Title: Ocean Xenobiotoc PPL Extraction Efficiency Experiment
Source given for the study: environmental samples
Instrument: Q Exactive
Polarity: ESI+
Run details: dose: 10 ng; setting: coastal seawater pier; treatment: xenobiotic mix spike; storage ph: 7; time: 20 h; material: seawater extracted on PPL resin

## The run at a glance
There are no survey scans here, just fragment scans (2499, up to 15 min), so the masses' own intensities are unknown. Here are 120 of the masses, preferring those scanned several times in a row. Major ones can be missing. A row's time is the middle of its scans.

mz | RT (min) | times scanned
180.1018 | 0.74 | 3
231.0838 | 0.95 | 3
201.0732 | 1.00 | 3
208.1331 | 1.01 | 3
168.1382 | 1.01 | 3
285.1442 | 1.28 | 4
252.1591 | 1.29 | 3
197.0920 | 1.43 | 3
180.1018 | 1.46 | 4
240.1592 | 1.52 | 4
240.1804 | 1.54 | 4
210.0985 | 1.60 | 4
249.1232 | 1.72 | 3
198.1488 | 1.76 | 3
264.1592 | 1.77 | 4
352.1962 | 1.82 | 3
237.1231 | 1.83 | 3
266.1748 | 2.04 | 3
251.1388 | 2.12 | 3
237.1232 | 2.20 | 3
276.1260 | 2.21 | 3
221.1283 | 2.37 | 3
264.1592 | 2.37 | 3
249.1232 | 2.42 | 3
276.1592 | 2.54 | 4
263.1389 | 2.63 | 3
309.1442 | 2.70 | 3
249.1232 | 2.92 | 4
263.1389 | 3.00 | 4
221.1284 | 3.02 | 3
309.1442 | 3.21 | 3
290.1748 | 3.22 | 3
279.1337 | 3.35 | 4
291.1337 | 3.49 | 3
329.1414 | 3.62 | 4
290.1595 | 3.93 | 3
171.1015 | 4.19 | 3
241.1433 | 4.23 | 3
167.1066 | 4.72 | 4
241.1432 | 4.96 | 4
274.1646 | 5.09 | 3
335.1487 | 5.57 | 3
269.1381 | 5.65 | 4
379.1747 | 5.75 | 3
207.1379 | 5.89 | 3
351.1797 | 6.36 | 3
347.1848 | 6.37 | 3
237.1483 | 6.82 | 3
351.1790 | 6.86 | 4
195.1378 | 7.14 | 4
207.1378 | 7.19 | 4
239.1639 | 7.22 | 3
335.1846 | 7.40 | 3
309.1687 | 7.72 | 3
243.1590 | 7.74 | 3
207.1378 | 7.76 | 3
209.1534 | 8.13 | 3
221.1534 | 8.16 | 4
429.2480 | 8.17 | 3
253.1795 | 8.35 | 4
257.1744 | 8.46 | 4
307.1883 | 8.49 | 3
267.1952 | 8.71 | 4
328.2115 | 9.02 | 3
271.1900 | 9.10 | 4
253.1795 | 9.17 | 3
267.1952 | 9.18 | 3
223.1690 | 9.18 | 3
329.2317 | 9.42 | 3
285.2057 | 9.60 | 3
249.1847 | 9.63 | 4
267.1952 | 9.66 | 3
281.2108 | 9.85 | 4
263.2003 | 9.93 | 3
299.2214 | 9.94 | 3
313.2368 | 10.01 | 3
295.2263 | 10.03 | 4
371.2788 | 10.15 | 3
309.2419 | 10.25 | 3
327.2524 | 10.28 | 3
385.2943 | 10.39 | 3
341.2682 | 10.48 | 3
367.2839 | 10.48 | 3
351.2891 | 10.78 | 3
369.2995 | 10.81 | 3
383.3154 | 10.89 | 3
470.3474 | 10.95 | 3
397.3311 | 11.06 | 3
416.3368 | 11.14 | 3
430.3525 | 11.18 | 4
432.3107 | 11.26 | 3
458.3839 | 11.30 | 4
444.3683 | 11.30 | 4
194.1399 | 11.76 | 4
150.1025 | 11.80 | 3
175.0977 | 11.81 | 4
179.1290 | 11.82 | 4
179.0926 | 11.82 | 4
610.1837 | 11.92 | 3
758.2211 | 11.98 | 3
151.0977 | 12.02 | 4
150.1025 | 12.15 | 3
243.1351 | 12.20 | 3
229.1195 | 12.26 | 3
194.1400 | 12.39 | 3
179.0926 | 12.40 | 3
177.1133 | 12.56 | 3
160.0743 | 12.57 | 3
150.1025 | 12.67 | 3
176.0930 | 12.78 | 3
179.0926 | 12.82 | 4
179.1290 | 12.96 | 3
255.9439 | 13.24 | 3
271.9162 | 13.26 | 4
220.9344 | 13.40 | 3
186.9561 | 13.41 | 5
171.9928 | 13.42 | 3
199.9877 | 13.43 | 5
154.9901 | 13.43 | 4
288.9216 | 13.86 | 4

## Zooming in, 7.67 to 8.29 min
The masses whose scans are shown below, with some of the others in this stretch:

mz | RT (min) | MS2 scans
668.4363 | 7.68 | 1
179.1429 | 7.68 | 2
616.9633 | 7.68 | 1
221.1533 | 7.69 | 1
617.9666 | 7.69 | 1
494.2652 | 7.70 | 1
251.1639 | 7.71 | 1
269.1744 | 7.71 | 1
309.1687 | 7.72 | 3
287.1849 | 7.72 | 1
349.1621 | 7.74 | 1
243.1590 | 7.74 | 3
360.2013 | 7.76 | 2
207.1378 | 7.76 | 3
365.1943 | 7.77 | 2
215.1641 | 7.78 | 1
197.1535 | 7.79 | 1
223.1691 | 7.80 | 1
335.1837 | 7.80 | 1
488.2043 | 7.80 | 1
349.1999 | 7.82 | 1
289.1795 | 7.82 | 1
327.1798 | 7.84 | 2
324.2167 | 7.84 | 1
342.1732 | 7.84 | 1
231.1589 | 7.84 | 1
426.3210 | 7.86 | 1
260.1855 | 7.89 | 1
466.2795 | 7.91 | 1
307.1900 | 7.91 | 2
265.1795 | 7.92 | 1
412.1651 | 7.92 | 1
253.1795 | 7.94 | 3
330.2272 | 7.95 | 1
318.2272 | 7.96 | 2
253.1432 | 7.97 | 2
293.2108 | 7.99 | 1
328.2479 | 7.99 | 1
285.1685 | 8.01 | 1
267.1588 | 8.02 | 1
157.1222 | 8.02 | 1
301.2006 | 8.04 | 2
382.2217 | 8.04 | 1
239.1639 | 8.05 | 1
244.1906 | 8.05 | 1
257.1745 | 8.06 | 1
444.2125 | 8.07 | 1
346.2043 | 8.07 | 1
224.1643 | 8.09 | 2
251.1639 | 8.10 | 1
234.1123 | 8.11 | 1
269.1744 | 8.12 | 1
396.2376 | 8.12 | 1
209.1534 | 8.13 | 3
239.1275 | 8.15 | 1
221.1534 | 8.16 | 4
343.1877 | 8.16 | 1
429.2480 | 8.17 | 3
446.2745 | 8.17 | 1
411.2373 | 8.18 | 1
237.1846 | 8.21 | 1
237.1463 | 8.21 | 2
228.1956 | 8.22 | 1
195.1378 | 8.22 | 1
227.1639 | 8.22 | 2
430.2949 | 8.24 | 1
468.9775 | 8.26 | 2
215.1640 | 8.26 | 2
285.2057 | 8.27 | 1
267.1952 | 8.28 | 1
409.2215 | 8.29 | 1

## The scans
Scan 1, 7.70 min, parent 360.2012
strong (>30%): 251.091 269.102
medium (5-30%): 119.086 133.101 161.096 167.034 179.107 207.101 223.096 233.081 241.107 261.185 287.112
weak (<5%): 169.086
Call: C17H30NO7+; most likely C17H26O7 as [M+NH4]+. No structure assigned. Much of the strong signal is not assigned to this ion.

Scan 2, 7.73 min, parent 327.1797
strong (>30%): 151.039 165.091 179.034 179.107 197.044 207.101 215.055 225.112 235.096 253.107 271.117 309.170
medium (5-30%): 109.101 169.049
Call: C17H27O6+; most likely C17H26O6 as [M+H]+. No structure assigned. Estimated probability 0.84.
Annotated peaks: 109.101: C8H13+; 151.039: C8H7O3+; 165.091: C10H13O2+; 169.049: C8H9O4+; 179.034: C9H7O4+; 179.107: C11H15O2+; 197.044: C9H9O5+; 207.101: C12H15O3+; 215.055: C9H11O6+; 225.112: C12H17O4+; 253.107: C13H17O5+ loss of C4H10O; 271.117: C13H19O6+ loss of C4H8; 309.170: C17H25O5+ loss of H2O

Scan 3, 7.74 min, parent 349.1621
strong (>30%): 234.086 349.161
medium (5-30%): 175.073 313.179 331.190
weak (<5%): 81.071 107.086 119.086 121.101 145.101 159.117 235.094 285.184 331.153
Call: Tentative composition C17H26NaO6+. This scan alone may not settle the call. Estimated probability 0.72.
Annotated peaks: 81.071: C6H9+; 107.086: C8H11+; 119.086: C9H11+; 145.101: C11H13+; 159.117: C12H15+; 175.073: C9H12NaO2+; 234.086: C11H15NaO4+•; 235.094: C11H16NaO4+; 331.153: C17H24NaO5+ loss of H2O; 349.161: precursor

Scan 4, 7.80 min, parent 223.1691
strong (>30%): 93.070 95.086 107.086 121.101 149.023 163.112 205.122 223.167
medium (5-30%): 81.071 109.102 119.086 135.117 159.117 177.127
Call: The ion is C14H23O2+. Estimated probability 1.00.
Annotated peaks: 81.071: C6H9+; 93.070: C7H9+; 95.086: C7H11+; 107.086: C8H11+; 109.102: C8H13+; 119.086: C9H11+; 135.117: C10H15+ loss of C4H8O2; 159.117: C12H15+; 163.112: C11H15O+ loss of C3H8O; 177.127: C12H17O+ loss of C2H6O; 223.167: precursor

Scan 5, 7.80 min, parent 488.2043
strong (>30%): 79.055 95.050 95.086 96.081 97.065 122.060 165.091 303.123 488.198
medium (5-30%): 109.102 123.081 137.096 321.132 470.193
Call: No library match. Ranked ion formulas (unconfirmed): C22H35NO9P+, score 0.74; C27H31NNaO6+, score 0.25. If right, neutral C22H34NO9P, [M+H]+. Assuming C22H35NO9P+: fragments: 321.132 C10H26O9P+, 303.123 C17H19O5+, 165.091 C10H13O2+, 137.096 C9H13O+, 122.060 C7H8NO+, 109.102 C8H13+, 97.065 C6H9O+, 96.081 C6H10N+, 95.086 C7H11+, 95.050 C6H7O+, 79.055 C6H7+.

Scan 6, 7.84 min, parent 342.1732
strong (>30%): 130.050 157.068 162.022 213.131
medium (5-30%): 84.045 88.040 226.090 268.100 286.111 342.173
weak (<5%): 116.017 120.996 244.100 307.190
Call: Tentative composition C17H28NO4S+. Estimated probability 0.72.
Annotated peaks: 84.045: C4H6NO+; 88.040: C3H6NO2+; 130.050: C5H8NO3+; 157.068: C8H13OS+; 162.022: C5H8NO3S+; 213.131: C12H21OS+; 226.090: C11H16NO2S+; 244.100: C11H18NO3S+ loss of C6H10O; 268.100: C13H18NO3S+ loss of C4H10O; 286.111: C13H20NO4S+ loss of C4H8; 342.173: precursor

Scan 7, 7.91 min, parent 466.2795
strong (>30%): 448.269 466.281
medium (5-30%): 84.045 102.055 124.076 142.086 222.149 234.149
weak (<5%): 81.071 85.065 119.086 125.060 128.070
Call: The ion is C25H40NO7+. Estimated probability 1.00.
Annotated peaks: 84.045: C4H6NO+; 85.065: C5H9O+; 102.055: C4H8NO2+; 124.076: C7H10NO+; 142.086: C7H12NO2+; 222.149: C13H20NO2+; 234.149: C14H20NO2+; 448.269: C25H38NO6+ loss of H2O; 466.281: precursor

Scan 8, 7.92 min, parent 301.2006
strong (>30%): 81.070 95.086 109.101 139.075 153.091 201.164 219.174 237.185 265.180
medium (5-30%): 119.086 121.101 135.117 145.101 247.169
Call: C16H29O5+; most likely C16H28O5 as [M+H]+. No structure assigned. Estimated probability 0.98.
Annotated peaks: 81.070: C6H9+; 95.086: C7H11+; 109.101: C8H13+; 119.086: C9H11+; 135.117: C10H15+; 139.075: C8H11O2+; 145.101: C11H13+; 153.091: C9H13O2+; 201.164: C15H21+; 219.174: C15H23O+; 237.185: C15H25O2+ loss of CH2O2 + H2O; 247.169: C16H23O2+ loss of 3 H2O; 265.180: C16H25O3+ loss of 2 H2O
Chance of each structure for C16H28O5 [M+H]+: O=C(O)CCCCCCCC(=O)CCCCCCC(=O)O (in silico) 11%; not listed 89%

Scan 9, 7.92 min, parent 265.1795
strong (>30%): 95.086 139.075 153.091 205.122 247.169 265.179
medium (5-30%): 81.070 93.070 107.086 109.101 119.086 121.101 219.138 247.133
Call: The ion is C16H25O3+. May be an in-source fragment. Estimated probability 1.00.
Annotated peaks: 81.070: C6H9+; 93.070: C7H9+; 95.086: C7H11+; 107.086: C8H11+; 109.101: C8H13+; 119.086: C9H11+; 139.075: C8H11O2+; 153.091: C9H13O2+; 205.122: C13H17O2+ loss of C3H8O; 219.138: C14H19O2+ loss of C2H6O; 247.169: C16H23O2+ loss of H2O; 265.179: precursor

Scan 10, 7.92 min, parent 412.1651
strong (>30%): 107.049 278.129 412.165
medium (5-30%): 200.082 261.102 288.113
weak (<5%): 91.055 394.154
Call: [M+H]+ of Coelenteramide (C25H21N3O3); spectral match. O=C(Cc1ccc(O)cc1)Nc1ncc(-c2ccc(O)cc2)nc1Cc1ccccc1. Belongs to Benzene and substituted derivatives.
Annotated peaks: 91.055: C7H7+ benzyl/tropylium; 107.049: C7H7O+ hydroxybenzyl; 200.082: C11H10N3O+; 261.102: C17H13N2O+; 278.129: C17H16N3O+; 288.113: C18H14N3O+; 412.165: precursor

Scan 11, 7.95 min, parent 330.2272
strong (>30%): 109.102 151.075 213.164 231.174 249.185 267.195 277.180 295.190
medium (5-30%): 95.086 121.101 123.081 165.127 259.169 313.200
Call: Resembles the [M+NH4]+ spectrum of Nephrosteranic acid (CCCCCCCCCCCC1OC(=O)C(C)C1C(=O)O, m/z 316.2482); the precursor differs by +O -H2. (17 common, 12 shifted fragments) Formula C17H28O5, [M+NH4]+. Treat the relationship as a lead only.
Annotated peaks: 95.086: C7H11+; 109.102: C8H13+; 151.075: C9H11O2+; 231.174: C16H23O+; 249.185: C16H25O2+; 259.169: C17H23O2+; 267.195: C16H27O3+ loss of CH5NO2; 277.180: C17H25O3+ loss of 2 H2O + NH3; 295.190: C17H27O4+ loss of H2O + NH3

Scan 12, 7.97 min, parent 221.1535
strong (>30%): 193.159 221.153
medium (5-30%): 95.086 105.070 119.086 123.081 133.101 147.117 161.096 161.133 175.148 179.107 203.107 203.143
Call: The ion is C14H21O2+. Estimated probability 1.00.
Annotated peaks: 95.086: C7H11+; 105.070: C8H9+; 119.086: C9H11+; 147.117: C11H15+ loss of C3H6O2; 161.096: C11H13O+ loss of C3H8O; 161.133: C12H17+ loss of C2H4O2; 175.148: C13H19+ loss of CH2O2; 179.107: C11H15O2+ loss of C3H6; 193.159: C13H21O+ loss of CO; 203.143: C14H19O+ loss of H2O; 221.153: precursor

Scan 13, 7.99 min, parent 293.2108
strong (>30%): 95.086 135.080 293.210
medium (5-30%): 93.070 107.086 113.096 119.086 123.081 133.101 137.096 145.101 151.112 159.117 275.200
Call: The ion is C18H29O3+. Estimated probability 1.00.
Annotated peaks: 93.070: C7H9+; 95.086: C7H11+; 107.086: C8H11+; 113.096: C7H13O+; 119.086: C9H11+; 135.080: C9H11O+; 137.096: C9H13O+; 145.101: C11H13+; 151.112: C10H15O+; 159.117: C12H15+; 293.210: precursor

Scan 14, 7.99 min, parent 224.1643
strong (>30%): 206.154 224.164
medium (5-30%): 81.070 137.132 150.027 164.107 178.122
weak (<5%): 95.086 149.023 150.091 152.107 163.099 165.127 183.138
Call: The ion is C13H22NO2+. Estimated probability 1.00.
Annotated peaks: 81.070: C6H9+; 95.086: C7H11+; 137.132: C10H17+ loss of C3H5NO2; 150.091: C9H12NO+ loss of C4H10O; 152.107: C9H14NO+ loss of C4H8O; 164.107: C10H14NO+ loss of C3H8O; 165.127: C11H17O+ loss of C2H5NO; 178.122: C11H16NO+ loss of C2H6O; 183.138: C11H19O2+ loss of C2H3N; 206.154: C13H20NO+ loss of H2O; 224.164: precursor

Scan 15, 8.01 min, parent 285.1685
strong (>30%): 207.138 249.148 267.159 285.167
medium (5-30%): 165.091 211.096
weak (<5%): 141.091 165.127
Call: Tentative composition C15H25O5+. Another ion of the same compound would help confirm this. Estimated probability 0.84.
Annotated peaks: 165.091: C10H13O2+; 165.127: C11H17O+; 207.138: C13H19O2+ loss of C2H6O3; 211.096: C11H15O4+ loss of C4H10O; 249.148: C15H21O3+ loss of 2 H2O; 267.159: C15H23O4+ loss of H2O; 285.167: precursor

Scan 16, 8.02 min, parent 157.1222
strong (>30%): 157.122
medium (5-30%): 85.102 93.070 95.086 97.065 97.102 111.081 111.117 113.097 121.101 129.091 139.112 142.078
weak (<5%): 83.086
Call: The ion is C9H17O2+. Estimated probability 1.00.
Annotated peaks: 83.086: C6H11+ loss of C3H6O2; 85.102: C6H13+ loss of C3H4O2; 93.070: C7H9+; 95.086: C7H11+ loss of C2H6O2; 97.065: C6H9O+ loss of C3H8O; 97.102: C7H13+ loss of C2H4O2; 111.081: C7H11O+ loss of C2H6O; 111.117: C8H15+ loss of CH2O2; 113.097: C7H13O+ loss of C2H4O; 129.091: C7H13O2+ loss of C2H4; 139.112: C9H15O+ loss of H2O; 157.122: precursor

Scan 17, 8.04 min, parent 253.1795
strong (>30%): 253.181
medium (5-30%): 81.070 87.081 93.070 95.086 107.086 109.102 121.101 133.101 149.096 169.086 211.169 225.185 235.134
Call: The ion is C15H25O3+. Estimated probability 1.00.
Annotated peaks: 81.070: C6H9+; 87.081: C5H11O+; 93.070: C7H9+; 95.086: C7H11+; 107.086: C8H11+; 109.102: C8H13+; 149.096: C10H13O+; 169.086: C9H13O3+ loss of C6H12; 211.169: C13H23O2+ loss of C2H2O; 225.185: C14H25O2+ loss of CO; 253.181: precursor

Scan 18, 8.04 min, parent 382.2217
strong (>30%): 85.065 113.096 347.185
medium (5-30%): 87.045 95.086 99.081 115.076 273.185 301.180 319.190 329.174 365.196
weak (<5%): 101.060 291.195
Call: C20H32NO6+; most likely C20H28O6 as [M+NH4]+. No structure assigned. Estimated probability 0.97.
Annotated peaks: 85.065: C5H9O+; 87.045: C4H7O2+; 95.086: C7H11+; 99.081: C6H11O+; 101.060: C5H9O2+; 113.096: C7H13O+; 115.076: C6H11O2+; 273.185: C18H25O2+; 301.180: C19H25O3+; 347.185: C20H27O5+ loss of H2O + NH3; 365.196: C20H29O6+ loss of NH3

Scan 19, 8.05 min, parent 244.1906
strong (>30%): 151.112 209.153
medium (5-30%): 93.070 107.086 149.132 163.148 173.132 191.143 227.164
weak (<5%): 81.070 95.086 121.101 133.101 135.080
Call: C13H26NO3+; most likely C13H22O3 as [M+NH4]+. No structure assigned. Estimated probability 0.98.
Annotated peaks: 81.070: C6H9+; 93.070: C7H9+; 95.086: C7H11+; 107.086: C8H11+; 149.132: C11H17+; 151.112: C10H15O+; 163.148: C12H19+; 173.132: C13H17+; 191.143: C13H19O+ loss of 2 H2O + NH3; 209.153: C13H21O2+ loss of H2O + NH3; 227.164: C13H23O3+ loss of NH3

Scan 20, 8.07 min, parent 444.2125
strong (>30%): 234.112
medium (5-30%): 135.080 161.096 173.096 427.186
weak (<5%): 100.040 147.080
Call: The ion is C23H30N3O6+. Estimated probability 1.00. Class: Benzene and substituted derivatives.
Annotated peaks: 135.080: C9H11O+; 161.096: C11H13O+; 173.096: C12H13O+; 234.112: C13H16NO3+; 427.186: C23H27N2O6+ loss of NH3

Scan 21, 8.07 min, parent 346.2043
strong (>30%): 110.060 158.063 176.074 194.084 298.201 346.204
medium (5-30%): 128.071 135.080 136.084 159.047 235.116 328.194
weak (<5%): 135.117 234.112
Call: Tentative composition C17H32NO4S+. Estimated probability 0.87.
Annotated peaks: 110.060: C6H8NO+; 128.071: C6H10NO2+; 135.080: C9H11O+; 135.117: C10H15+; 158.063: C7H12NOS+; 159.047: C7H11O2S+; 176.074: C7H14NO2S+; 194.084: C7H16NO3S+; 235.116: C14H19OS+; 298.201: C16H28NO4+ loss of CH4S; 328.194: C17H30NO3S+ loss of H2O; 346.204: precursor

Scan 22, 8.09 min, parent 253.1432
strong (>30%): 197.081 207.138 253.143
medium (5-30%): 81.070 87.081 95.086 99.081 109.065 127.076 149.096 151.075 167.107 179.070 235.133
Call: C14H21O4+; most likely C14H20O4 as [M+H]+. No structure assigned. Estimated probability 0.88.
Annotated peaks: 81.070: C6H9+; 87.081: C5H11O+; 95.086: C7H11+; 99.081: C6H11O+; 109.065: C7H9O+; 127.076: C7H11O2+; 149.096: C10H13O+; 151.075: C9H11O2+; 167.107: C10H15O2+ loss of C4H6O2; 179.070: C10H11O3+ loss of C4H10O; 197.081: C10H13O4+ loss of C4H8; 207.138: C13H19O2+ loss of CH2O2; 235.133: C14H19O3+ loss of H2O; 253.143: precursor

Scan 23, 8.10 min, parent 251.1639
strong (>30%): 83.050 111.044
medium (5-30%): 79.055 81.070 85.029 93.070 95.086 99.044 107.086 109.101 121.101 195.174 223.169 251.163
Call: The ion is C15H23O3+. Estimated probability 1.00.
Annotated peaks: 79.055: C6H7+; 81.070: C6H9+; 83.050: C5H7O+; 85.029: C4H5O2+; 93.070: C7H9+; 95.086: C7H11+; 99.044: C5H7O2+; 107.086: C8H11+; 109.101: C8H13+; 111.044: C6H7O2+; 195.174: C13H23O+ loss of C2O2; 223.169: C14H23O2+ loss of CO; 251.163: precursor

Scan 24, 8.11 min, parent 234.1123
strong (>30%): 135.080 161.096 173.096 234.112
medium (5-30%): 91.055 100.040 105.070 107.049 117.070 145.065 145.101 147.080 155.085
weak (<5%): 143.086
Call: Level 3: related to the [M+H]+ ion of Metaxalone, Cc1cc(C)cc(OCC2CNC(=O)O2)c1, with +C (+12.0000 Da). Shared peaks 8, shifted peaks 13. Likely C13H15NO3, observed as [M+H]+. The link is tentative.
Annotated peaks: 91.055: C7H7+; 100.040: C4H6NO2+; 105.070: C8H9+; 107.049: C7H7O+; 117.070: C9H9+; 135.080: C9H11O+ loss of C4H5NO2; 143.086: C11H11+ loss of C2H5NO3; 145.065: C10H9O+ loss of C3H7NO2; 145.101: C11H13+ loss of C2H3NO3; 147.080: C10H11O+ loss of C3H5NO2; 155.085: C12H11+ loss of CH5NO3; 161.096: C11H13O+ loss of C2H3NO2; 173.096: C12H13O+ loss of CH3NO2; 234.112: precursor

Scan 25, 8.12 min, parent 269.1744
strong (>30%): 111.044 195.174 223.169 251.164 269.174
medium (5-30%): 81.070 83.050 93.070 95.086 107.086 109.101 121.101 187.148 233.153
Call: The ion is C15H25O4+. Estimated probability 0.99.
Annotated peaks: 81.070: C6H9+; 83.050: C5H7O+; 93.070: C7H9+; 95.086: C7H11+; 107.086: C8H11+; 109.101: C8H13+; 111.044: C6H7O2+; 187.148: C14H19+; 195.174: C13H23O+ loss of C2H2O3; 223.169: C14H23O2+ loss of CH2O2; 233.153: C15H21O2+ loss of 2 H2O; 251.164: C15H23O3+ loss of H2O; 269.174: precursor

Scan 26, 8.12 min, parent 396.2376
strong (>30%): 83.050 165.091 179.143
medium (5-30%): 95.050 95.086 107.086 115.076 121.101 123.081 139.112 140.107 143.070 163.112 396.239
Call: The ion is C21H34NO6+. Estimated probability 1.00.
Annotated peaks: 83.050: C5H7O+; 95.050: C6H7O+; 95.086: C7H11+; 107.086: C8H11+; 115.076: C6H11O2+; 139.112: C9H15O+; 140.107: C8H14NO+; 143.070: C7H11O3+; 163.112: C11H15O+; 165.091: C10H13O2+; 179.143: C12H19O+; 396.239: precursor

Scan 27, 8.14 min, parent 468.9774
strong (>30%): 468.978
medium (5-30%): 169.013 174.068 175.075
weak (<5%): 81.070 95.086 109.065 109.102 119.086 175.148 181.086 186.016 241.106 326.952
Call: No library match. Formula: undetermined. Low-mass fragments fit 119.086 C9H11+, 109.102 C8H13+, 109.065 C7H9O+, 95.086 C7H11+, 81.070 C6H9+.

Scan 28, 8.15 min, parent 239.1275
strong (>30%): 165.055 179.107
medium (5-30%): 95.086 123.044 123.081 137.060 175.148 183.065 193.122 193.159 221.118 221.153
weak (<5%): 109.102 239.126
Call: C13H19O4+; most likely C13H18O4 as [M+H]+. No structure assigned. Estimated probability 0.96.
Annotated peaks: 95.086: C7H11+; 109.102: C8H13+; 123.044: C7H7O2+; 137.060: C8H9O2+; 165.055: C9H9O3+ loss of C4H10O; 179.107: C11H15O2+ loss of C2H4O2; 183.065: C9H11O4+ loss of C4H8; 193.122: C12H17O2+ loss of CH2O2; 221.118: C13H17O3+ loss of H2O; 239.126: precursor

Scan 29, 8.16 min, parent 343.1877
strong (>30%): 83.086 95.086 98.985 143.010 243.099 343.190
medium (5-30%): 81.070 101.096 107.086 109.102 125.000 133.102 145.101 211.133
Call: Tentative composition C14H32O7P+. This scan alone may not settle the call. Estimated probability 0.74.
Annotated peaks: 81.070: C6H9+; 83.086: C6H11+; 95.086: C7H11+; 98.985: H4O4P+; 101.096: C6H13O+; 107.086: C8H11+; 109.102: C8H13+; 125.000: C2H6O4P+; 143.010: C2H8O5P+; 145.101: C11H13+; 211.133: C12H19O3+; 243.099: C8H20O6P+; 343.190: precursor

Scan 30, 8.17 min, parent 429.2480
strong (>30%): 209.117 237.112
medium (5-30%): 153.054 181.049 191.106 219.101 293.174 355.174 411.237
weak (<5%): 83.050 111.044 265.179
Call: C22H37O8+; most likely C22H36O8 as [M+H]+. No structure assigned. Estimated probability 0.92.
Annotated peaks: 153.054: C8H9O3+; 181.049: C9H9O4+; 191.106: C12H15O2+; 209.117: C12H17O3+; 219.101: C13H15O3+; 237.112: C13H17O4+

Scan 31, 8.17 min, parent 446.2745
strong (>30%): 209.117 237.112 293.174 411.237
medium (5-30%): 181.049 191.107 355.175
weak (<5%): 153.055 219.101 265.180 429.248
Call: Elutes with scan 30, and the two masses fit one molecule, C22H36O8, as [M+H]+ there and [M+NH4]+ here. So this ion is probably C22H40NO8+.
Annotated peaks: 153.055: C8H9O3+; 181.049: C9H9O4+; 191.107: C12H15O2+; 209.117: C12H17O3+; 219.101: C13H15O3+; 237.112: C13H17O4+; 411.237: C22H35O7+ loss of H2O + NH3

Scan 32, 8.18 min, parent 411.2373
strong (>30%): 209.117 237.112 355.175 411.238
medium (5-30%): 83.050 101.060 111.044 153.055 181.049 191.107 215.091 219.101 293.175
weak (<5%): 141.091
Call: Appears at about the same time as scan 30, and together they fit one molecule, C22H36O8, as [M+H]+ there and [M+H-H2O]+ here. That would make the ion C22H35O7+.
Annotated peaks: 83.050: C5H7O+; 101.060: C5H9O2+; 111.044: C6H7O2+; 141.091: C8H13O2+; 153.055: C8H9O3+; 181.049: C9H9O4+; 191.107: C12H15O2+; 209.117: C12H17O3+; 215.091: C10H15O5+; 219.101: C13H15O3+; 237.112: C13H17O4+; 293.175: C17H25O4+; 411.238: precursor

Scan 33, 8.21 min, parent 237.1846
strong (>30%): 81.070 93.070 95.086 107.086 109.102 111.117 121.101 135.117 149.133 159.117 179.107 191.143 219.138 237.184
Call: The ion is C15H25O2+. Estimated probability 1.00.
Annotated peaks: 81.070: C6H9+; 93.070: C7H9+; 95.086: C7H11+; 107.086: C8H11+; 109.102: C8H13+; 111.117: C8H15+; 135.117: C10H15+; 149.133: C11H17+ loss of C4H8O2; 159.117: C12H15+; 179.107: C11H15O2+ loss of C4H10; 191.143: C13H19O+ loss of C2H6O; 237.184: precursor

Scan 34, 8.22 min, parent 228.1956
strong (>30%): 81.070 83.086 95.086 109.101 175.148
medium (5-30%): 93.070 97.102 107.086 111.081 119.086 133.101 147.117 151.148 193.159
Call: The ion is C13H26NO2+. Estimated probability 1.00. Class: Fatty Acyls.
Annotated peaks: 81.070: C6H9+; 83.086: C6H11+; 93.070: C7H9+; 95.086: C7H11+; 97.102: C7H13+; 107.086: C8H11+; 109.101: C8H13+; 111.081: C7H11O+; 119.086: C9H11+; 147.117: C11H15+; 151.148: C11H19+ loss of C2H7NO2; 175.148: C13H19+ loss of 2 H2O + NH3; 193.159: C13H21O+ loss of H2O + NH3

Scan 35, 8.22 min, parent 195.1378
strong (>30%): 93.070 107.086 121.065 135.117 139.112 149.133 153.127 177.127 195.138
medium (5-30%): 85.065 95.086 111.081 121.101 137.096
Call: The ion is C12H19O2+. Estimated probability 1.00.
Annotated peaks: 85.065: C5H9O+; 93.070: C7H9+; 95.086: C7H11+; 107.086: C8H11+ loss of C4H8O2; 111.081: C7H11O+ loss of C5H8O; 121.065: C8H9O+ loss of C4H10O; 135.117: C10H15+ loss of C2H4O2; 137.096: C9H13O+ loss of C3H6O; 139.112: C9H15O+ loss of C3H4O; 149.133: C11H17+ loss of CH2O2; 153.127: C10H17O+ loss of C2H2O; 177.127: C12H17O+ loss of H2O; 195.138: precursor

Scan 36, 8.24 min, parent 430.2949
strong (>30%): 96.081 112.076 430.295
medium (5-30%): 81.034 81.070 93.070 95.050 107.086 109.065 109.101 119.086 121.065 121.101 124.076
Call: The ion is C26H40NO4+. Estimated probability 1.00.
Annotated peaks: 81.034: C5H5O+; 81.070: C6H9+; 93.070: C7H9+; 95.050: C6H7O+; 96.081: C6H10N+; 107.086: C8H11+; 109.065: C7H9O+; 109.101: C8H13+; 112.076: C6H10NO+; 119.086: C9H11+; 121.065: C8H9O+; 124.076: C7H10NO+; 430.295: precursor

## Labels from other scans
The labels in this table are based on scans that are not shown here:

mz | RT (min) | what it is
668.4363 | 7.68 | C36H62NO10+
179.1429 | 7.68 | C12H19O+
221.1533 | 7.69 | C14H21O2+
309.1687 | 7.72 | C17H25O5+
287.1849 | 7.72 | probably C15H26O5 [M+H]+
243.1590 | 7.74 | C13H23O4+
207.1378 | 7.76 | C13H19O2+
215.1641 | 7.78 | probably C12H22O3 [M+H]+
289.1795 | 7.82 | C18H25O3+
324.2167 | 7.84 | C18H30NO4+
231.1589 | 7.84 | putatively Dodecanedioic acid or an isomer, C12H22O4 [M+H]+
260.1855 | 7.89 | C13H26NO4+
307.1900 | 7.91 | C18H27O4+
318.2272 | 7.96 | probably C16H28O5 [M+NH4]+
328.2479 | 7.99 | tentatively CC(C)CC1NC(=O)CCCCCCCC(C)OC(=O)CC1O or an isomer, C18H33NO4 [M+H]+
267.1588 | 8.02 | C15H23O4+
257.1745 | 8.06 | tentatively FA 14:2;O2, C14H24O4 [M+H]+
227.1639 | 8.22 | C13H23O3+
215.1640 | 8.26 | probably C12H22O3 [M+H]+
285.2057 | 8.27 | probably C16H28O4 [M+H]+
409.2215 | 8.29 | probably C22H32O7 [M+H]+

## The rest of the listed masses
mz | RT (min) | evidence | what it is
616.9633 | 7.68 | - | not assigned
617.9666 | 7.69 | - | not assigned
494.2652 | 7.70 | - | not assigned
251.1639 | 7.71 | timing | probably [M+H-2H2O]+ of the molecule that gives 287.1849 (C15H26O5)
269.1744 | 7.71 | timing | probably [M+H-H2O]+ of the molecule that gives 287.1849 (C15H26O5)
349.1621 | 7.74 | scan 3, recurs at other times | tentatively C17H26NaO6+ (perhaps background, or a peak's tail)
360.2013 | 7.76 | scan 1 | probably C17H26O7 [M+NH4]+ (the spectrum may be mixed)
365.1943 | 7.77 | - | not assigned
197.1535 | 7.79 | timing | probably [M+H-H2O]+ of the molecule that gives 215.1641 (C12H22O3)
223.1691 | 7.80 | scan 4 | C14H23O2+
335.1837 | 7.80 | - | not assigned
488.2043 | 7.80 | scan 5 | not assigned
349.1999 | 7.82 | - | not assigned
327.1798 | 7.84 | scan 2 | probably C17H26O6 [M+H]+
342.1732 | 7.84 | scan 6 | tentatively C17H28NO4S+
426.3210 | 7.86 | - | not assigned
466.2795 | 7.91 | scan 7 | C25H40NO7+
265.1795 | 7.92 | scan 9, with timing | probably [M+H-2H2O]+ of the molecule that gives 318.2272 (C16H28O5)
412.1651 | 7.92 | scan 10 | putatively Coelenteramide, C25H21N3O3 [M+H]+
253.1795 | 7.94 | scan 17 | C15H25O3+
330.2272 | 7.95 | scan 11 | probably C17H28O5 [M+NH4]+
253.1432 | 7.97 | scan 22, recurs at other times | probably C14H20O4 [M+H]+ (perhaps background, or a peak's tail)
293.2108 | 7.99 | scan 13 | C18H29O3+
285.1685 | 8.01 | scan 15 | tentatively C15H25O5+
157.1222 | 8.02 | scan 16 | C9H17O2+
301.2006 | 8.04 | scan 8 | probably C16H28O5 [M+H]+
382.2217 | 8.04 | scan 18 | probably C20H28O6 [M+NH4]+
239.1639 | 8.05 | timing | probably [M+H-H2O]+ of the molecule that gives 257.1745 (tentatively FA 14:2;O2)
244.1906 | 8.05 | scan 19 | probably C13H22O3 [M+NH4]+
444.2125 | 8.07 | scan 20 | C23H30N3O6+
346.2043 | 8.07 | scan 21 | tentatively C17H32NO4S+
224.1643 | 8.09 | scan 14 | C13H22NO2+
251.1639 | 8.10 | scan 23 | C15H23O3+
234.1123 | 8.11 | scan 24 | probably C13H15NO3 [M+H]+
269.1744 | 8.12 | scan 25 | C15H25O4+
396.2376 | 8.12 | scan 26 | C21H34NO6+
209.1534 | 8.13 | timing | probably [M+H-H2O]+ of the molecule that gives 244.1906 (C13H22O3)
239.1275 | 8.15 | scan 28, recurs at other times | probably C13H18O4 [M+H]+ (perhaps background, or a peak's tail)
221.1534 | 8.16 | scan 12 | C14H21O2+
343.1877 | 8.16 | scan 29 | tentatively C14H32O7P+
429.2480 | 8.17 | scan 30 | probably C22H36O8 [M+H]+
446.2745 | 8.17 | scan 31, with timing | probably [M+NH4]+ of the molecule that gives 429.2480 (C22H36O8)
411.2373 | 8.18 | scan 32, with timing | probably [M+H-H2O]+ of the molecule that gives 429.2480 (C22H36O8)
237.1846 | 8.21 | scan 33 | C15H25O2+
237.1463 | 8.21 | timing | probably [M+Na]+ of the molecule that gives 215.1640 (C12H22O3)
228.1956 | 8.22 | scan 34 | C13H26NO2+
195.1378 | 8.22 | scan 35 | C12H19O2+
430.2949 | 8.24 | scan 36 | C26H40NO4+
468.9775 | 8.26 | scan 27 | not assigned
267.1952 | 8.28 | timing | probably [M+H-H2O]+ of the molecule that gives 285.2057 (C16H28O4)

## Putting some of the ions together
- At 7.72 min, 3 masses probably come from one molecule, C15H26O5: 287.1849 [M+H]+, 269.1744 [M+H-H2O]+ and 251.1639 [M+H-2H2O]+.
- At 7.78 min, 2 masses probably come from one molecule, C12H22O3: 215.1641 [M+H]+ and 197.1535 [M+H-H2O]+.
- At 7.96 min, 2 masses probably come from one molecule, C16H28O5: 318.2272 [M+NH4]+ and 265.1795 [M+H-2H2O]+.
- At 8.05 min, 2 masses probably come from one molecule, C13H22O3: 244.1906 [M+NH4]+ and 209.1534 [M+H-H2O]+.
- At 8.06 min, 2 masses probably come from one molecule, tentatively FA 14:2;O2 (C14H24O4): 257.1745 [M+H]+ and 239.1639 [M+H-H2O]+.
- At 8.17 min, 3 masses probably come from one molecule, C22H36O8: 429.2480 [M+H]+, 446.2745 [M+NH4]+ and 411.2373 [M+H-H2O]+.
- At 8.26 min, 2 masses probably come from one molecule, C12H22O3: 215.1640 [M+H]+ and 237.1463 [M+Na]+.
- At 8.27 min, 2 masses probably come from one molecule, C16H28O4: 285.2057 [M+H]+ and 267.1952 [M+H-H2O]+.